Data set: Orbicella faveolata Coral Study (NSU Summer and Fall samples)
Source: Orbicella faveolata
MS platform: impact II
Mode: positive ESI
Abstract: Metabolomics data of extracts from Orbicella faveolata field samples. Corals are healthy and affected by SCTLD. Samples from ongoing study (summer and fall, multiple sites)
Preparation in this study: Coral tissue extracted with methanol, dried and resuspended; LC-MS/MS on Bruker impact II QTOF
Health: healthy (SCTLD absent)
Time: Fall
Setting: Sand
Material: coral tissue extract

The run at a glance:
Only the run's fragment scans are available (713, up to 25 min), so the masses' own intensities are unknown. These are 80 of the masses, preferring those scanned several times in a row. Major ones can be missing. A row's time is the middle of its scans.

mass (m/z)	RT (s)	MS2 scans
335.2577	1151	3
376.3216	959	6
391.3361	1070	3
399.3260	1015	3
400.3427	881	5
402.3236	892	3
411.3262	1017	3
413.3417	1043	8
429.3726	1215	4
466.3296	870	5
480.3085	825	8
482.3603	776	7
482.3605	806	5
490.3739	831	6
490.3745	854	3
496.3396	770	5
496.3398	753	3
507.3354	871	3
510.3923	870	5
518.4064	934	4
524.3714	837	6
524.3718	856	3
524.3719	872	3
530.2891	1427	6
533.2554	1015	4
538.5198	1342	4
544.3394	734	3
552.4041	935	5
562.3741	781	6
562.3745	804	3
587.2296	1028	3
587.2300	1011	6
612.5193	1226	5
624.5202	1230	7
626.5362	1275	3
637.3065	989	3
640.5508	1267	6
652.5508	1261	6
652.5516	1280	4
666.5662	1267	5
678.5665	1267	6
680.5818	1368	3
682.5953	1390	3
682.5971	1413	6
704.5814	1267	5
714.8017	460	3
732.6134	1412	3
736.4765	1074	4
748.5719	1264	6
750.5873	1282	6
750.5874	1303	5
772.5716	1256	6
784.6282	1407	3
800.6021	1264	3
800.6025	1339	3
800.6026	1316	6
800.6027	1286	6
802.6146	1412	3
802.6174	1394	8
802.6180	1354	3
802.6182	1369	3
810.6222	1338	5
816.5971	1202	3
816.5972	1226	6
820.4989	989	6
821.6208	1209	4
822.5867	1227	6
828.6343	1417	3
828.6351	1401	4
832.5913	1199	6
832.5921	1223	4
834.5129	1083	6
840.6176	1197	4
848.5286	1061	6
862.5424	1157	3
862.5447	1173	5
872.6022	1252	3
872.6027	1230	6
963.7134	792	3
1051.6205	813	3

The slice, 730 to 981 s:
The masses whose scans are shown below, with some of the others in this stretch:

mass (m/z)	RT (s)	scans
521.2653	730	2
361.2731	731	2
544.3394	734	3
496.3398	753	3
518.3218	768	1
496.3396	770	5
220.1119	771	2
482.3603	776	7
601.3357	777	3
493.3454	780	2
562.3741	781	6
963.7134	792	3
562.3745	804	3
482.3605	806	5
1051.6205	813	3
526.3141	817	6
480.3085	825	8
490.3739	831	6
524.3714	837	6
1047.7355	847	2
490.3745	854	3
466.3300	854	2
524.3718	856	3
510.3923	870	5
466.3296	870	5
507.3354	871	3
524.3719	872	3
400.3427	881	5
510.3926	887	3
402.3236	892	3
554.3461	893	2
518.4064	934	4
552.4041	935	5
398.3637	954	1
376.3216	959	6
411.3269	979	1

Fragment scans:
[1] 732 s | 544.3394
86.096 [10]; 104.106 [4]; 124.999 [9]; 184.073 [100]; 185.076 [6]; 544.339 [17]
Lipid: LPC 20:4 (C28H50NO7P, [M+H]+).
Peak assignments:
  544.339 C28H51NO7P+ precursor
  124.999 C2H6O4P+
  104.106 C5H14NO+
  86.096 C5H12N+

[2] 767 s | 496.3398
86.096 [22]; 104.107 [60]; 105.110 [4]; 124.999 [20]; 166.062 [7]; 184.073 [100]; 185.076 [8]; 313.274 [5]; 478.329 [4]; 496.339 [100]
[M+H]+ of LPC 16:0, C24H50NO7P (rule-based lipid annotation). Branching and the place of the chain on the backbone are not determined.
Peak assignments:
  496.339 C24H51NO7P+ precursor
  478.329 C24H49NO6P+
  313.274 C19H37O3+
  166.062 C5H13NO3P+
  124.999 C2H6O4P+
  104.107 C5H14NO+
  86.096 C5H12N+

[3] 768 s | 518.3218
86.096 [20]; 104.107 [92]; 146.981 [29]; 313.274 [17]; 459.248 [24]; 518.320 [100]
Comes out with scan 2, and the two masses fit one molecule, C24H50NO7P, as [M+H]+ there and [M+Na]+ here. [M+Na]+ of LPC 16:0, C24H50NO7P; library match, given at the level the spectrum supports. Class: lysophosphatidylcholine.
Peak assignments:
  518.320 C24H50NNaO7P+ precursor
  459.248 C21H41NaO7P+
  313.274 C19H37O3+
  146.981 C2H5NaO4P+
  104.107 C5H14NO+
  86.096 C5H12N+

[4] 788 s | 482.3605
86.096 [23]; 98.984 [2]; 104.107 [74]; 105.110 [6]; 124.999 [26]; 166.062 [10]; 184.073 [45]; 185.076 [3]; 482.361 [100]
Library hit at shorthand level: LPC O-16:0 | C24H52NO6P | [M+H]+. Branching and the place of the chain on the backbone are not determined. (ether lysophosphatidylcholine).
Peak assignments:
  482.361 C24H53NO6P+ precursor
  166.062 C5H13NO3P+
  124.999 C2H6O4P+
  104.107 C5H14NO+
  98.984 H4O4P+
  86.096 C5H12N+

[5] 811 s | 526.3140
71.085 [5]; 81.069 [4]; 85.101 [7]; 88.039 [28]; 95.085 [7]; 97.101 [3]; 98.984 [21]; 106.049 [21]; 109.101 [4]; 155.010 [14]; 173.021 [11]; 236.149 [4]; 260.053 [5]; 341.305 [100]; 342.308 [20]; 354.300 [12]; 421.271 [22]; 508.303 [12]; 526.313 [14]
Composition C24H49NO9P+; not identified further. Likely class: Glycerophospholipids.
Peak assignments:
  526.313 C24H49NO9P+ precursor
  508.303 C24H47NO8P+
  421.271 C21H42O6P+
  354.300 C21H40NO3+
  341.305 C21H41O3+
  260.053 C6H15NO8P+
  173.021 C3H10O6P+
  155.010 C3H8O5P+
  109.101 C8H13+
  106.049 C3H8NO3+
  98.984 H4O4P+
  95.085 C7H11+
  88.039 C3H6NO2+
  85.101 C6H13+
  71.085 C5H11+

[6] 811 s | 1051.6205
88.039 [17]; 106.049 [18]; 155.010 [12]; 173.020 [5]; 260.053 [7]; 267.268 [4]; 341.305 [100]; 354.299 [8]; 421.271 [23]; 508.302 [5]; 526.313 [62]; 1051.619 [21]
Composition C48H97N2O18P2+; not identified further. Likely class: Glycerophospholipids.
Peak assignments:
  1051.619 C48H97N2O18P2+ precursor
  354.299 C21H40NO3+
  341.305 C21H41O3+
  267.268 C18H35O+
  260.053 C6H15NO8P+
  173.020 C3H10O6P+
  155.010 C3H8O5P+
  106.049 C3H8NO3+
  88.039 C3H6NO2+

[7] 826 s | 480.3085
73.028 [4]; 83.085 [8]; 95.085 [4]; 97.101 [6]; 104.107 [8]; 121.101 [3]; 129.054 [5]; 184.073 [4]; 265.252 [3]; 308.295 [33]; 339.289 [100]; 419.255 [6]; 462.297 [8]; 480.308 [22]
LPE 18:1, C23H46NO7P, [M+H]+; lysophosphatidylethanolamine by its class-specific fragments.
Peak assignments:
  480.308 C23H47NO7P+ precursor
  462.297 C23H45NO6P+
  419.255 C21H40O6P+
  339.289 C21H39O3+
  308.295 C20H38NO+
  129.054 C6H9O3+
  97.101 C7H13+
  83.085 C6H11+

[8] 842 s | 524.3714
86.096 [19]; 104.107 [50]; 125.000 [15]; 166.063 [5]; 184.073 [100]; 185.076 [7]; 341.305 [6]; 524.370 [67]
Fragments are those of a lysophosphatidylcholine. Mass fits LPC 18:0, C26H54NO7P, as [M+H]+.
Peak assignments:
  524.370 C26H55NO7P+ precursor
  341.305 C21H41O3+
  166.063 C5H13NO3P+
  125.000 C2H6O4P+
  104.107 C5H14NO+
  86.096 C5H12N+

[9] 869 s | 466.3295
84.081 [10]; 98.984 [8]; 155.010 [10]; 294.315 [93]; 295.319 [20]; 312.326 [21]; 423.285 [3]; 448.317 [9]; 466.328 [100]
Ion C23H49NO6P+, likely [M+H]+ of C23H48NO6P; structure open. Likely class: Glycerophospholipids.
Ranked candidates for C23H48NO6P [M+H]+:
  CCCCCCCCC=CCCCCCCCCNCCOP(=O)(O)OCC(O)CO (in silico): 0.09
  other: 0.91
Peak assignments:
  466.328 C23H49NO6P+ precursor
  448.317 C23H47NO5P+
  312.326 C20H42NO+
  294.315 C20H40N+
  155.010 C3H8O5P+
  98.984 H4O4P+
  84.081 C5H10N+

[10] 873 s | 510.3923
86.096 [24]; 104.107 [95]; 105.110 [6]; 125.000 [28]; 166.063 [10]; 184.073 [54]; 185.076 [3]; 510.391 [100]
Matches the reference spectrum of LPC O-18:0: C26H56NO6P, ion [M+H]+. Compound class: ether lysophosphatidylcholine.
Peak assignments:
  510.391 C26H57NO6P+ precursor
  166.063 C5H13NO3P+
  125.000 C2H6O4P+
  104.107 C5H14NO+
  86.096 C5H12N+

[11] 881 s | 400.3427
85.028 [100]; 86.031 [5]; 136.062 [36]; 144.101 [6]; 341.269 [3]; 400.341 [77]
Lipid: CAR 16:0 (C23H45NO4, [M+H]+).
Peak assignments:
  400.341 C23H46NO4+ precursor
  144.101 C7H14NO2+
  85.028 C4H5O2+

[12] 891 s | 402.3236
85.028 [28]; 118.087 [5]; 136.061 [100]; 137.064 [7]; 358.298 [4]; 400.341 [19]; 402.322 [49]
Ion C23H40N5O+, likely [M+H]+ of C23H39N5O; structure open.
Ranked candidates for C23H39N5O [M+H]+:
  CCCCCCCCCCCCCCCCCC(=O)Nc1ncnc2nc[nH]c12 (in silico): 0.20
  other: 0.80
Peak assignments:
  402.322 C23H40N5O+ precursor
  136.061 C5H6N5+

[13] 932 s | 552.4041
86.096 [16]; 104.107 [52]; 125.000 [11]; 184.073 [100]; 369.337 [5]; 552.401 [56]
LPC 20:0, C28H58NO7P, [M+H]+; lysophosphatidylcholine by its class-specific fragments.
Peak assignments:
  552.401 C28H59NO7P+ precursor
  369.337 C23H45O3+
  125.000 C2H6O4P+
  104.107 C5H14NO+
  86.096 C5H12N+

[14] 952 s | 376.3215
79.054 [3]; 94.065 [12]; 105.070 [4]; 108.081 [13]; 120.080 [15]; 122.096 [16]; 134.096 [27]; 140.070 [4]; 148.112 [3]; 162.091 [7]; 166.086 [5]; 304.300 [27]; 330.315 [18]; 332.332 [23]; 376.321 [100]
Composition C24H42NO2+; not identified further.
Peak assignments:
  376.321 C24H42NO2+ precursor
  332.332 C23H42N+
  330.315 C23H40N+
  304.300 C21H38N+
  166.086 C9H12NO2+
  162.091 C10H12NO+
  148.112 C10H14N+
  140.070 C7H10NO2+
  134.096 C9H12N+
  122.096 C8H12N+
  120.080 C8H10N+
  108.081 C7H10N+
  105.070 C8H9+
  94.065 C6H8N+
  79.054 C6H7+

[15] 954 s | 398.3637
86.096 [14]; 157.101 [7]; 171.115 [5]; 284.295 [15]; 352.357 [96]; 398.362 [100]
Composition C24H48NO3+; not identified further.
Ranked candidates for C24H47NO3 [M+H]+:
  2-(octadecanoylamino)hexanoic acid, CCCCCCCCCCCCCCCCCC(=O)NC(CCCC)C(=O)O: 0.11
  3-methyl-2-(octadecanoylamino)pentanoic acid, CCCCCCCCCCCCCCCCCC(=O)NC(C(=O)O)C(C)CC: 0.06
  2-amino-2-butyl-18-methyl-3-oxononadecanoic acid, CCCCC(N)(C(=O)O)C(=O)CCCCCCCCCCCCCCC(C)C: 0.03
  other: 0.80
Peak assignments:
  398.362 C24H48NO3+ precursor
  352.357 C23H46NO+
  284.295 C18H38NO+
  157.101 C12H13+
  86.096 C5H12N+

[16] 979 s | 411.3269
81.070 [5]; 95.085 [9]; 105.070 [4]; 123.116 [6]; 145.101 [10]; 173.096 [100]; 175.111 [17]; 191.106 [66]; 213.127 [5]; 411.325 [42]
Composition C28H43O2+; not identified further. Likely class: Steroids and steroid derivatives.
Peak assignments:
  411.325 C28H43O2+ precursor
  213.127 C15H17O+
  191.106 C12H15O2+
  175.111 C12H15O+
  173.096 C12H13O+
  145.101 C11H13+
  123.116 C9H15+
  105.070 C8H9+
  95.085 C7H11+
  81.070 C6H9+

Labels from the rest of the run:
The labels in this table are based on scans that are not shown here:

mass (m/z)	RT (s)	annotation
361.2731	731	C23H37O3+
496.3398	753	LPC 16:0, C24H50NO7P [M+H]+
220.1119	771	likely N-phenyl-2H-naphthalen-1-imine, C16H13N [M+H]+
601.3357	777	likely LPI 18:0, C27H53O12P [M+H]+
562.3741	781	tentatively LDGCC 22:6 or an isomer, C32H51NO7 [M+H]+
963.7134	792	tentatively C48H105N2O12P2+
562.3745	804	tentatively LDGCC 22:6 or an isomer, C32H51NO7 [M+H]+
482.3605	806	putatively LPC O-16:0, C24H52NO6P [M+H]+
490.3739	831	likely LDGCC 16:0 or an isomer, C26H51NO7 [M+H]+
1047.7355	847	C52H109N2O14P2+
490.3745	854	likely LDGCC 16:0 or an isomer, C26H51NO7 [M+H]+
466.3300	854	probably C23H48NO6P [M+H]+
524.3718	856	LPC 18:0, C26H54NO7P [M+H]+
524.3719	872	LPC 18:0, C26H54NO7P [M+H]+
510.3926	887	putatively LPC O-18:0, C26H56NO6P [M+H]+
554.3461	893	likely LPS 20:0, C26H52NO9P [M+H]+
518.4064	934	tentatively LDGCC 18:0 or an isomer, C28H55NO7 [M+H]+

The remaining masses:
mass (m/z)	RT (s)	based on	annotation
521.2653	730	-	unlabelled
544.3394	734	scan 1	LPC 20:4, C28H50NO7P [M+H]+
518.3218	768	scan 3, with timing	probably [M+Na]+ of the molecule that gives 496.3396 (LPC 16:0)
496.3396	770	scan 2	LPC 16:0, C24H50NO7P [M+H]+
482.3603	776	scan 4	putatively LPC O-16:0, C24H52NO6P [M+H]+
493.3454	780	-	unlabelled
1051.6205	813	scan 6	C48H97N2O18P2+
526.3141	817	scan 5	C24H49NO9P+
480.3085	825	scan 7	LPE 18:1, C23H46NO7P [M+H]+
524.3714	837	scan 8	LPC 18:0, C26H54NO7P [M+H]+
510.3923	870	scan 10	putatively LPC O-18:0, C26H56NO6P [M+H]+
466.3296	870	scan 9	probably C23H48NO6P [M+H]+
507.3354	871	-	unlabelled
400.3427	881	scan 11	CAR 16:0, C23H45NO4 [M+H]+
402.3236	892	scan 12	probably C23H39N5O [M+H]+
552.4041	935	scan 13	LPC 20:0, C28H58NO7P [M+H]+
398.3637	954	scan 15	C24H48NO3+
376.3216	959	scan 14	C24H42NO2+
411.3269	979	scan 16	C28H43O2+

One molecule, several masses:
- At 770 s, 2 masses probably come from one molecule, LPC 16:0 (C24H50NO7P): 496.3396 [M+H]+ and 518.3218 [M+Na]+.